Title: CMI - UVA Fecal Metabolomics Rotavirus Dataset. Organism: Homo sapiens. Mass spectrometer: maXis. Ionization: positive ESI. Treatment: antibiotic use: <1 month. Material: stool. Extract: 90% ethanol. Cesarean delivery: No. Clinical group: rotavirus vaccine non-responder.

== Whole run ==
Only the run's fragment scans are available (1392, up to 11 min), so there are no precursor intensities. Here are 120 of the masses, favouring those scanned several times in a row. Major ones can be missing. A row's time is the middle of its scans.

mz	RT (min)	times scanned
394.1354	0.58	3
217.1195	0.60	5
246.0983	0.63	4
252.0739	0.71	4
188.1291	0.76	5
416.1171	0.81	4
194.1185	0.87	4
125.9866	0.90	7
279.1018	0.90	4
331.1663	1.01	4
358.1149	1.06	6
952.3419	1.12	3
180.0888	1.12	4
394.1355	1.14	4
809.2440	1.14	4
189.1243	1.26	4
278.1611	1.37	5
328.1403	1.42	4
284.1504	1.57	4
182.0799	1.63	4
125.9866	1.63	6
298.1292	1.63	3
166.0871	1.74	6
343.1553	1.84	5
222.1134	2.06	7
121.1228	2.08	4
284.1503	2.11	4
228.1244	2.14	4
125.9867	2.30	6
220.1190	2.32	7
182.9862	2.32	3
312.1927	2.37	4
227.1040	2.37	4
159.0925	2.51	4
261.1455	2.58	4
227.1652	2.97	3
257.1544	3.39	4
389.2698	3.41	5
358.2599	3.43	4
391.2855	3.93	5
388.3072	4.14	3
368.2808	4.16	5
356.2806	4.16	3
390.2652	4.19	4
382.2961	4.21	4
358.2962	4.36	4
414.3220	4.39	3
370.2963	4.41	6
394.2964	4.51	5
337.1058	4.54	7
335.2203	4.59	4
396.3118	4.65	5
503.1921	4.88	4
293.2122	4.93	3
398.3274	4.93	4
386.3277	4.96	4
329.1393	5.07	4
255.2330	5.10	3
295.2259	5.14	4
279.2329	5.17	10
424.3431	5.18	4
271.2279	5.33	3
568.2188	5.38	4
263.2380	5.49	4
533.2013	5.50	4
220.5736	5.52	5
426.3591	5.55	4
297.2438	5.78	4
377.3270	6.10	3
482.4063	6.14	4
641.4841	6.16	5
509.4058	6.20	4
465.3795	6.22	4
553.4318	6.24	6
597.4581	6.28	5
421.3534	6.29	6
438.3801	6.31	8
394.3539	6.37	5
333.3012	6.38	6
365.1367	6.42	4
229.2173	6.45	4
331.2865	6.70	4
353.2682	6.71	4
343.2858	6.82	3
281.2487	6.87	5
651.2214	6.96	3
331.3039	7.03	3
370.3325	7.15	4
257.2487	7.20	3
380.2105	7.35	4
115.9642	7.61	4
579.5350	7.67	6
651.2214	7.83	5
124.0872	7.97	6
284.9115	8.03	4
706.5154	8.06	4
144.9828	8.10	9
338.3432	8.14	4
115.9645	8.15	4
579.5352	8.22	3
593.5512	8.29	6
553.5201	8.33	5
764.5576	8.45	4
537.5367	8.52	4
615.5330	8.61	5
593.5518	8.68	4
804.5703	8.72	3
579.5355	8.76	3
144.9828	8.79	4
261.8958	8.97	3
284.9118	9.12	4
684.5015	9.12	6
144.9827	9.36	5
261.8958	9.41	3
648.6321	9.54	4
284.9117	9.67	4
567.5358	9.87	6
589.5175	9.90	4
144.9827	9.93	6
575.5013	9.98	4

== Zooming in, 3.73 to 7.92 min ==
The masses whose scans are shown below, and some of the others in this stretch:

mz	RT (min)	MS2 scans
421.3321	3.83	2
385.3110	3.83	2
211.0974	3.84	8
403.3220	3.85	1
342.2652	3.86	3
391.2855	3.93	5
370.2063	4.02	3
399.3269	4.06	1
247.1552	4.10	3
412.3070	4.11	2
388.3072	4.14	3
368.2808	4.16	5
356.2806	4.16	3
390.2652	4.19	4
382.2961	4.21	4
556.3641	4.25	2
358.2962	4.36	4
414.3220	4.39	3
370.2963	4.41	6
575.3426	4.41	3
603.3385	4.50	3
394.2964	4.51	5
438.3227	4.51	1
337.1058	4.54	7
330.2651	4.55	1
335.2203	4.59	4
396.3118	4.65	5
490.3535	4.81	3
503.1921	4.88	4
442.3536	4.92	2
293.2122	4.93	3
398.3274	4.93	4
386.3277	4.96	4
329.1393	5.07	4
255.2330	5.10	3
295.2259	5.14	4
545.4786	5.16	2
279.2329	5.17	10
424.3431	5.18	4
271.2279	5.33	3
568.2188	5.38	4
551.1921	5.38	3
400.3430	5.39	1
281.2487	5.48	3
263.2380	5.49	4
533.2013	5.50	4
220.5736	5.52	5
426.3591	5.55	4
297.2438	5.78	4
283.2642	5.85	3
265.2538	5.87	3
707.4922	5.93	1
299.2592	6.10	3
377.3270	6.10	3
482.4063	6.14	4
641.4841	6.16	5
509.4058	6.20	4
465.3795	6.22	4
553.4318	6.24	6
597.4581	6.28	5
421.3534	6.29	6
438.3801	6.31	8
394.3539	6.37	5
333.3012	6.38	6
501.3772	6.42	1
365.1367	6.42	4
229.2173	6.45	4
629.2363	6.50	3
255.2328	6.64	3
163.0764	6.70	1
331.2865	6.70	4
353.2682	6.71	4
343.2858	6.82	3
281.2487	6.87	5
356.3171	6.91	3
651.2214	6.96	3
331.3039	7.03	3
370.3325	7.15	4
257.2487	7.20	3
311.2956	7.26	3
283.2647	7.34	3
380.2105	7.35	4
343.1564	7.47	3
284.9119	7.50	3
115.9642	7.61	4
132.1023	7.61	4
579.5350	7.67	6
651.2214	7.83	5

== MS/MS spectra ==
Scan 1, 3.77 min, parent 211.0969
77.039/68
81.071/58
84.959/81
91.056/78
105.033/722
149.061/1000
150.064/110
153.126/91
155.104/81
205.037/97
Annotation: C11H15O4+; most likely C11H14O4 as [M+H]+. No structure assigned. Likely class: Benzene and substituted derivatives.
Annotated peaks: 149.061 C9H9O2+; 105.033 C7H5O+; 81.071 C6H9+; 77.039 C6H5+
Chance of each structure for C11H14O4 [M+H]+: 2-(2-Hydroxyethoxy)ethyl benzoate, O=C(OCCOCCO)c1ccccc1: 0.39; 2-(methoxymethoxy)ethyl benzoate, COCOCCOC(=O)c1ccccc1: 0.18; other: 0.43

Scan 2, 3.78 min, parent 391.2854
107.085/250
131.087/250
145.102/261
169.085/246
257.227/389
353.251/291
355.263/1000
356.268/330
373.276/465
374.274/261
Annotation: The ion is C24H39O4+. Likely class: Steroids and steroid derivatives.
Annotated peaks: 373.276 C24H37O3+; 355.263 C24H35O2+; 257.227 C19H29+; 145.102 C11H13+; 131.087 C10H11+; 107.085 C8H11+

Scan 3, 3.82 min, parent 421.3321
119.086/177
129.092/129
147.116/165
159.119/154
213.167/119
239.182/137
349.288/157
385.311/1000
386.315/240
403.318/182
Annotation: The ion is C26H45O4+. A better scan would help confirm this.
Annotated peaks: 385.311 C26H41O2+; 147.116 C11H15+; 129.092 C7H13O2+; 119.086 C9H11+
Chance of each structure: CC(CCC(O)CCO)C1CCC2C3C(O)CC4CC(O)CCC4(C)C3CC(O)C12C as [M+H-H2O]+: 0.18; CCOC(=O)CCC(C)C1CCC2C3CCC4CC(O)CCC4(C)C3CC(O)C12C as [M+H]+: 0.06; Obeticholic acid, CCC1C(O)C2C3CCC(C(C)CCC(=O)O)C3(C)CCC2C2(C)CCC(O)CC12 as [M+H]+: 0.06; other: 0.70

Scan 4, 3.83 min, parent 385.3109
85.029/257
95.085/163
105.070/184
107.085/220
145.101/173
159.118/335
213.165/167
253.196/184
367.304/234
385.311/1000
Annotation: The ion is C26H41O2+.
Annotated peaks: 385.311 precursor; 253.196 C19H25+; 213.165 C16H21+; 159.118 C12H15+; 145.101 C11H13+; 105.070 C8H9+; 95.085 C7H11+; 85.029 C4H5O2+

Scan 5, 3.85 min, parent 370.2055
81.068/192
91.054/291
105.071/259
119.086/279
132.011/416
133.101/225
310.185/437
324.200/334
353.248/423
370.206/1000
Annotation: Tentative composition C19H32NO4S+.
Annotated peaks: 370.206 precursor; 324.200 C18H30NO2S+; 310.185 C17H28NO2S+; 133.101 C10H13+; 132.011 C4H6NO2S+; 119.086 C9H11+; 105.071 C8H9+; 91.054 C7H7+

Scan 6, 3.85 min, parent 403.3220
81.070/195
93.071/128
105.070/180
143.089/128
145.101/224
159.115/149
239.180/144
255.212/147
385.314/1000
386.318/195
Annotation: The ion is C26H43O3+.

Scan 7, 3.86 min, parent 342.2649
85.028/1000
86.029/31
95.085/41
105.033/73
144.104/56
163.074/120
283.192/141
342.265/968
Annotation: Tentatively the lipid CAR 12:1 (C19H36NO4, [M]+).
Annotated peaks: 342.265 precursor; 283.192 C16H27O4+; 105.033 C7H5O+; 95.085 C7H11+; 85.028 C4H5O2+

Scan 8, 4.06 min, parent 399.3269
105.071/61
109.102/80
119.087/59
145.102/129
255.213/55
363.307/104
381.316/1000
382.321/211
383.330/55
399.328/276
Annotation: The ion is C27H43O2+.
Annotated peaks: 399.328 precursor; 381.316 C27H41O+; 255.213 C19H27+; 145.102 C11H13+; 109.102 C8H13+; 105.071 C8H9+
Chance of each structure: epoxy-7alpha-hydroxycholesterol, CC(CCC1OC1(C)C)C1CCC2C3C(O)C=C4CC(O)CCC4(C)C3CCC12C as [M+H-H2O]+: 0.19; Secalciferol, C=C1CCC(O)CC1=CC=C1CCCC2(C)C1CCC2C(C)CCC(O)C(C)(C)O as [M+H-H2O]+: 0.18; Calcitriol, C=C1C(=CC=C2CCCC3(C)C2CCC3C(C)CCCC(C)(C)O)CC(O)CC1O as [M+H-H2O]+: 0.10; Tacalcitol, C=C1C(=CC=C2CCCC3(C)C2CCC3C(C)CCC(O)C(C)C)CC(O)CC1O as [M+H-H2O]+: 0.05; C=C1C(=CC=C2C=CCC3(C)C2CCC3C(C)CCCC(C)(C)O)CCCC1O as [M+H]+: 0.04; other: 0.44

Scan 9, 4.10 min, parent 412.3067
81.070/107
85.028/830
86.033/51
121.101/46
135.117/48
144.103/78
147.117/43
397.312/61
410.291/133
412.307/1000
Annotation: [M+H]+ of CAR 16:2;O, C23H41NO5 (rule-based lipid annotation). Only the carbons, unsaturation and extra oxygens of the chain are known.
Annotated peaks: 412.307 precursor; 147.117 C11H15+; 144.103 C7H14NO2+; 135.117 C10H15+; 121.101 C9H13+; 85.028 C4H5O2+; 81.070 C6H9+

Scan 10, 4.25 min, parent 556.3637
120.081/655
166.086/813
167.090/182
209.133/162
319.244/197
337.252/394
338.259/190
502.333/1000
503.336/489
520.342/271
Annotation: [M+H]+ of C33H49NO6; a weak lead is Phe-CA, CC(CCC(=O)NC(Cc1ccccc1)C(=O)O)C1CCC2C3C(O)CC4CC(O)CCC4(C)C3CC(O)C12C or something close to it. A better scan would help confirm this.
Annotated peaks: 520.342 C33H46NO4+; 502.333 C33H44NO3+; 319.244 C24H31+; 209.133 C16H17+; 166.086 C9H12NO2+; 120.081 C8H10N+
Chance of each structure for C33H49NO6 [M+H]+: Phe-CA, CC(CCC(=O)NC(Cc1ccccc1)C(=O)O)C1CCC2C3C(O)CC4CC(O)CCC4(C)C3CC(O)C12C: 0.22; COC(=O)C(NC(=O)CCC(C)C1CCC2C3C(O)CC4CC(O)CCC4(C)C3CC(O)C12C)c1ccccc1: 0.03; other: 0.75

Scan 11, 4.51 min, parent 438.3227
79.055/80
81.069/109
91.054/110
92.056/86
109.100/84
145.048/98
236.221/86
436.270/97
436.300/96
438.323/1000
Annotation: Tentative composition C25H44NO5+.

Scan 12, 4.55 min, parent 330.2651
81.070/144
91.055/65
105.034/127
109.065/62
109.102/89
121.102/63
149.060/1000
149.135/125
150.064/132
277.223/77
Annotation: The ion is C18H36NO4+.
Annotated peaks: 149.060 C9H9O2+; 121.102 C9H13+; 109.102 C8H13+; 109.065 C7H9O+; 105.034 C7H5O+; 91.055 C7H7+; 81.070 C6H9+

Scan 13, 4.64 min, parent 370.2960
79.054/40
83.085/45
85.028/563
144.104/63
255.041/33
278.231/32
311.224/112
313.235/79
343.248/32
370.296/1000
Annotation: The ion is C21H40NO4+.
Annotated peaks: 370.296 precursor; 311.224 C18H31O4+; 85.028 C4H5O2+; 83.085 C6H11+; 79.054 C6H7+

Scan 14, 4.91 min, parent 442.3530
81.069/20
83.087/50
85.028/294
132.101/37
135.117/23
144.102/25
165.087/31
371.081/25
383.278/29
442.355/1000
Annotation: Lipid: CAR 18:1;O (C25H47NO5, [M+H]+). The places of the oxygens and of any double bond are not determined.
Annotated peaks: 442.355 precursor; 144.102 C7H14NO2+; 135.117 C10H15+; 85.028 C4H5O2+; 83.087 C6H11+; 81.069 C6H9+

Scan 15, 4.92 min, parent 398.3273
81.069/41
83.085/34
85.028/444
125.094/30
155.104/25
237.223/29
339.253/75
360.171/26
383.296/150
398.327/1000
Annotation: The ion is C23H44NO4+. Likely class: Fatty Acyls.
Annotated peaks: 398.327 precursor; 339.253 C20H35O4+; 237.223 C16H29O+; 85.028 C4H5O2+; 81.069 C6H9+

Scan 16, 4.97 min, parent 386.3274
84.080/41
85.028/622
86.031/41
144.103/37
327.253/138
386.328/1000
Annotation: CAR 15:0, C22H43NO4, [M+H]+; acylcarnitine by its class-specific fragments.
Annotated peaks: 386.328 precursor; 327.253 C19H35O4+; 144.103 C7H14NO2+; 85.028 C4H5O2+; 84.080 C5H10N+

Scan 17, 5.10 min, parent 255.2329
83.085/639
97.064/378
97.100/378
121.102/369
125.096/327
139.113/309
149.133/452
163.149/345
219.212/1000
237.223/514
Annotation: The ion is C16H31O2+. Likely class: Fatty Acyls.
Annotated peaks: 237.223 C16H29O+; 219.212 C16H27+; 139.113 C9H15O+; 125.096 C8H13O+; 121.102 C9H13+; 97.064 C6H9O+; 83.085 C6H11+

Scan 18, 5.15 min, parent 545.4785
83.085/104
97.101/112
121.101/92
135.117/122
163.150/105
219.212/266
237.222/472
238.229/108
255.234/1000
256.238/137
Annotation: The ion is C32H65O6+. Likely class: Fatty Acyls.
Annotated peaks: 255.234 C16H31O2+; 237.222 C16H29O+; 219.212 C16H27+; 163.150 C12H19+; 135.117 C10H15+; 121.101 C9H13+; 97.101 C7H13+; 83.085 C6H11+

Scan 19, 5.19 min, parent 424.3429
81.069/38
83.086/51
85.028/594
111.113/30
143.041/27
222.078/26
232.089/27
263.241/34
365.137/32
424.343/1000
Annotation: The ion is C25H46NO4+. Likely class: Fatty Acyls.
Annotated peaks: 424.343 precursor; 85.028 C4H5O2+; 83.086 C6H11+

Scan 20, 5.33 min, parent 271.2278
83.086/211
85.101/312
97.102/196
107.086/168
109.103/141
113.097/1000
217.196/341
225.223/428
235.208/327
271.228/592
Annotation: C16H31O3+; most likely C16H30O3 as [M+H]+. No structure assigned.
Annotated peaks: 271.228 precursor; 217.196 C16H25+; 113.097 C7H13O+; 107.086 C8H11+; 97.102 C7H13+; 85.101 C6H13+; 83.086 C6H11+
Chance of each structure for C16H30O3 [M+H]+: 10-keto palmitic acid, CCCCCCC(=O)CCCCCCCCC(=O)O: 0.27; other: 0.73

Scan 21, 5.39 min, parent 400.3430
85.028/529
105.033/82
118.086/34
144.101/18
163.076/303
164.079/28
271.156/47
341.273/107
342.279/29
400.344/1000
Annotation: The ion is C23H46NO4+. Likely class: Fatty Acyls.
Annotated peaks: 400.344 precursor; 163.076 C10H11O2+; 118.086 C5H12NO2+; 105.033 C7H5O+; 85.028 C4H5O2+

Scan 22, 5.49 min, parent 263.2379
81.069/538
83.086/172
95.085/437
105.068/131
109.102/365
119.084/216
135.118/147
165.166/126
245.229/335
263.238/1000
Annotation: The ion is C18H31O+. Likely class: Fatty Acyls.
Annotated peaks: 263.238 precursor; 135.118 C10H15+; 109.102 C8H13+; 95.085 C7H11+; 83.086 C6H11+; 81.069 C6H9+

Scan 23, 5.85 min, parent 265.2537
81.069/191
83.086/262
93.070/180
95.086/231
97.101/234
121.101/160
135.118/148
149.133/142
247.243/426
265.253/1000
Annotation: The ion is C18H33O+. Likely class: Fatty Acyls.
Annotated peaks: 265.253 precursor; 247.243 C18H31+; 149.133 C11H17+; 121.101 C9H13+; 97.101 C7H13+; 95.086 C7H11+; 93.070 C7H9+; 83.086 C6H11+; 81.069 C6H9+

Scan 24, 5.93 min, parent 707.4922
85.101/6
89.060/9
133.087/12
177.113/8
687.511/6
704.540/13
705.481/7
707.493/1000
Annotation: Tentative composition C35H72NaO12+.
Annotated peaks: 707.493 precursor; 177.113 C8H17O4+; 133.087 C6H13O3+; 89.060 C4H9O2+; 85.101 C6H13+
Chance of each structure for C35H72O12 [M+Na]+: CCCCCCCCCCCCCOCCOCCOCCOCCOCCOCCOCCOCCOCCOCCOCCO: 0.43; other: 0.57

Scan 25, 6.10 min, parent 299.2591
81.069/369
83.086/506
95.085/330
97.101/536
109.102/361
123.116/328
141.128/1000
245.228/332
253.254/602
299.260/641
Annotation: The ion is C18H35O3+.
Annotated peaks: 299.260 precursor; 253.254 C17H33O+; 245.228 C18H29+; 141.128 C9H17O+; 123.116 C9H15+; 109.102 C8H13+; 97.101 C7H13+; 95.085 C7H11+; 83.086 C6H11+; 81.069 C6H9+

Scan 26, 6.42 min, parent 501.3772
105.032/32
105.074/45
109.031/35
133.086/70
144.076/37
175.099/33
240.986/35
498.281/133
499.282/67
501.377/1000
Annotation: Formula: undetermined. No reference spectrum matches.

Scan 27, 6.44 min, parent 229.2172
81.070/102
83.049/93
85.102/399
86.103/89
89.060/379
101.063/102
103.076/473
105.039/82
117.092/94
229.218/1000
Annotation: The ion is C14H29O2+. Likely class: Fatty Acyls.
Annotated peaks: 229.218 precursor; 117.092 C6H13O2+; 103.076 C5H11O2+; 85.102 C6H13+; 83.049 C5H7O+; 81.070 C6H9+
Chance of each structure for C14H28O2 [M+H]+: Ethyl dodecanoate, CCCCCCCCCCCC(=O)OCC: 0.20; Myristic acid, CCCCCCCCCCCCCC(=O)O: 0.06; Dodecyl acetate, CCCCCCCCCCCCOC(C)=O: 0.06; other: 0.68

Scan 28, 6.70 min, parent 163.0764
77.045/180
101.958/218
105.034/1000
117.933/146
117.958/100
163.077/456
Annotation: C10H11O2+; most likely C10H10O2 as [M+H]+. No structure assigned.
Annotated peaks: 163.077 precursor; 105.034 C7H5O+

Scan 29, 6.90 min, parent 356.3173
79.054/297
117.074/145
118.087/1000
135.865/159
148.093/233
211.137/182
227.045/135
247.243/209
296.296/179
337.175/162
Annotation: The ion is C21H42NO3+. Some main peaks are unassigned, so the spectrum may be mixed.

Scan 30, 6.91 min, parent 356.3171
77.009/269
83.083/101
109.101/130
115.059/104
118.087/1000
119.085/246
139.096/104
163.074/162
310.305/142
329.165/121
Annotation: The ion is C21H42NO3+.
Annotated peaks: 119.085 C9H11+; 118.087 C5H12NO2+; 109.101 C8H13+

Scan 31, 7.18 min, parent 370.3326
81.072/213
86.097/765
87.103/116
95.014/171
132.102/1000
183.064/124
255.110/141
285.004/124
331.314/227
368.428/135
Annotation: The ion is C22H44NO3+.
Annotated peaks: 132.102 C6H14NO2+; 95.014 C5H3O2+; 86.097 C5H12N+

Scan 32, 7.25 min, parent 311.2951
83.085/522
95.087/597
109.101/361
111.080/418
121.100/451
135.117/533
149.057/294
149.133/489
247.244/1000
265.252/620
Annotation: C20H39O2+; most likely C20H38O2 as [M+H]+. No structure assigned. Likely class: Fatty Acyls.
Annotated peaks: 265.252 C18H33O+; 247.244 C18H31+; 149.133 C11H17+; 135.117 C10H15+; 111.080 C7H11O+; 109.101 C8H13+; 83.085 C6H11+

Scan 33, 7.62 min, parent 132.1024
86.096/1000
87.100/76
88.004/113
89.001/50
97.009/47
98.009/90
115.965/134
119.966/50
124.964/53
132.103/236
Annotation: C6H14NO2+; most likely C6H13NO2 as [M+H]+. No structure assigned. Likely class: Carboxylic acids and derivatives.
Annotated peaks: 132.103 precursor; 86.096 C5H12N+
Chance of each structure for C6H13NO2 [M+H]+: Leucine, CC(C)CC(N)C(=O)O: 0.13; Isoleucine, CCC(C)C(N)C(=O)O: 0.06; Norleucine, CCCCC(N)C(=O)O: 0.04; other: 0.77

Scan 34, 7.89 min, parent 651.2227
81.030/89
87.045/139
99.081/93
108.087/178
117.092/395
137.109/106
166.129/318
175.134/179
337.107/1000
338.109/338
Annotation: The ion is C36H36NaO10+.
Annotated peaks: 175.134 C9H19O3+; 117.092 C6H13O2+; 99.081 C6H11O+; 87.045 C4H7O2+

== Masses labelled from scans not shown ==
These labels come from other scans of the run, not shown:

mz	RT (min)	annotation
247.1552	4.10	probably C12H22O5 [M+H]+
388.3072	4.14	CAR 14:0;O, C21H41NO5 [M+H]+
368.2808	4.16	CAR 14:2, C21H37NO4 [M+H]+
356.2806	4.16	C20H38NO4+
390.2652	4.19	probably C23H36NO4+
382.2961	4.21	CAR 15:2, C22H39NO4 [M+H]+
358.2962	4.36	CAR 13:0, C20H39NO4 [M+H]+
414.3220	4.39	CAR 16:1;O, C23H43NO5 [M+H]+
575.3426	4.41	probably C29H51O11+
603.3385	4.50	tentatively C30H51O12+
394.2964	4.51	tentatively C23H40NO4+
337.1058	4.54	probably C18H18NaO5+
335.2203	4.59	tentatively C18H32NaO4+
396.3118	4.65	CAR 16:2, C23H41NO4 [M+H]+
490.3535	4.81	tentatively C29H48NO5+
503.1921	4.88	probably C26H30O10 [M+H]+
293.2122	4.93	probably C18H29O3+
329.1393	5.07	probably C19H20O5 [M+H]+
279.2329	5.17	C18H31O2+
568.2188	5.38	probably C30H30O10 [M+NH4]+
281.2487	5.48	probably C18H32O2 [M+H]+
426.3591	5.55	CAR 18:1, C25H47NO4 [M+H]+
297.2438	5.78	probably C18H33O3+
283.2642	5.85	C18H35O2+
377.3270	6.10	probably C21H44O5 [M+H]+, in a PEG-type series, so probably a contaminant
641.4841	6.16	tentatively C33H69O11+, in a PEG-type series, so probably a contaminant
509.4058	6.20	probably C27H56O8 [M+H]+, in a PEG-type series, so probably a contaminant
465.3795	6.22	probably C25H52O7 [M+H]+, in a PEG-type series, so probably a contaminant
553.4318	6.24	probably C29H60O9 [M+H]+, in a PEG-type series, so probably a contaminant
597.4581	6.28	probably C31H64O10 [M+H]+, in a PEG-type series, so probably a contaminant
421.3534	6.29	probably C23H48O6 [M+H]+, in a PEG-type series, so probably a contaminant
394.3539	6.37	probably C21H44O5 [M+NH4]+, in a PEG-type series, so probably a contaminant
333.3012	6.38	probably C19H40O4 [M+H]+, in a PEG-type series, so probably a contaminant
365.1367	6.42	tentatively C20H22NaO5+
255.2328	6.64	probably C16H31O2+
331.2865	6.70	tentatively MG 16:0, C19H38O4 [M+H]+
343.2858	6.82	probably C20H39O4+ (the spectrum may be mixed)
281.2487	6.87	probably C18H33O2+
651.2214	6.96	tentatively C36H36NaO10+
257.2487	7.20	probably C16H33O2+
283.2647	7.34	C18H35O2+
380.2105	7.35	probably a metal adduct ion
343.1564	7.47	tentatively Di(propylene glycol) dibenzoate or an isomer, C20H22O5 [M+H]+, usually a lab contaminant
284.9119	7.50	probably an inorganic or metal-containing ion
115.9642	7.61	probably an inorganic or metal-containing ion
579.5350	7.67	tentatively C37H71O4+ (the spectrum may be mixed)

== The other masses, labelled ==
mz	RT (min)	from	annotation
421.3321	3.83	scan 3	probably C26H45O4+
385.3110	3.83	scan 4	C26H41O2+
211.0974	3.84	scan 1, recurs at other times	probably C11H14O4 [M+H]+ (perhaps background, or a peak's tail)
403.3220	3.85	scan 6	probably C26H43O3+
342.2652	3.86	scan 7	tentatively CAR 12:1, C19H36NO4 [M]+
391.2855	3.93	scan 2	C24H39O4+
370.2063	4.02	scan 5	tentatively C19H32NO4S+
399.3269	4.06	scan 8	C27H43O2+
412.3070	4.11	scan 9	CAR 16:2;O, C23H41NO5 [M+H]+
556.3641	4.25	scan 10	tentatively Phe-CA or an isomer, C33H49NO6 [M+H]+
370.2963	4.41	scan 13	C21H40NO4+
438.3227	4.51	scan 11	tentatively C25H44NO5+
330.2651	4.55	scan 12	C18H36NO4+
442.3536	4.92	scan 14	CAR 18:1;O, C25H47NO5 [M+H]+
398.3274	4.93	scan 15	C23H44NO4+
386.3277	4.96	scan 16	CAR 15:0, C22H43NO4 [M+H]+
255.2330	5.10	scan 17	C16H31O2+
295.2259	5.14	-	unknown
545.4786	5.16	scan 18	C32H65O6+
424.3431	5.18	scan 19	C25H46NO4+
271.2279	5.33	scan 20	probably C16H30O3 [M+H]+
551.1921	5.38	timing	probably [M+H]+ of the molecule that gives 568.2188 (C30H30O10)
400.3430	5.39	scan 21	C23H46NO4+
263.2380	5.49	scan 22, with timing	probably [M+H-H2O]+ of the molecule that gives 281.2487 (C18H32O2)
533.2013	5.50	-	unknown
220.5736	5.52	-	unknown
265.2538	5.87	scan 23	C18H33O+
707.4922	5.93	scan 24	tentatively C35H72NaO12+
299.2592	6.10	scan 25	C18H35O3+
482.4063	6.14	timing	probably [M+NH4]+ of the molecule that gives 465.3795 (C25H52O7), in a PEG-type series, so probably a contaminant
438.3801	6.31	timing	probably [M+NH4]+ of the molecule that gives 421.3534 (C23H48O6), in a PEG-type series, so probably a contaminant
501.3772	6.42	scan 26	unknown
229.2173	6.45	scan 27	C14H29O2+
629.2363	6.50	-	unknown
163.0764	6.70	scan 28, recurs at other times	probably C10H10O2 [M+H]+ (perhaps background, or a peak's tail)
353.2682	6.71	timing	probably [M+Na]+ of the molecule that gives 331.2865 (tentatively MG 16:0)
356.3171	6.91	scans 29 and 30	probably C21H42NO3+ (the spectrum may be mixed)
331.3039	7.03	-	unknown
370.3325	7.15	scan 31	C22H44NO3+
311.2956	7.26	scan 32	probably C20H38O2 [M+H]+
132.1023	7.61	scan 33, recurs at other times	probably C6H13NO2 [M+H]+ (perhaps background, or a peak's tail)
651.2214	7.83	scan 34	C36H36NaO10+

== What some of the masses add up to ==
- At 5.38 min, 2 masses probably come from one molecule, C30H30O10: 568.2188 [M+NH4]+ and 551.1921 [M+H]+.
- At 5.48 min, 2 masses probably come from one molecule, C18H32O2: 281.2487 [M+H]+ and 263.2380 [M+H-H2O]+.
- At 6.22 min, 2 masses probably come from one molecule, C25H52O7, in a PEG-type series, so probably a contaminant: 465.3795 [M+H]+ and 482.4063 [M+NH4]+.
- At 6.29 min, 2 masses probably come from one molecule, C23H48O6, in a PEG-type series, so probably a contaminant: 421.3534 [M+H]+ and 438.3801 [M+NH4]+.
- At 6.70 min, 2 masses probably come from one molecule, tentatively MG 16:0 (C19H38O4): 331.2865 [M+H]+ and 353.2682 [M+Na]+.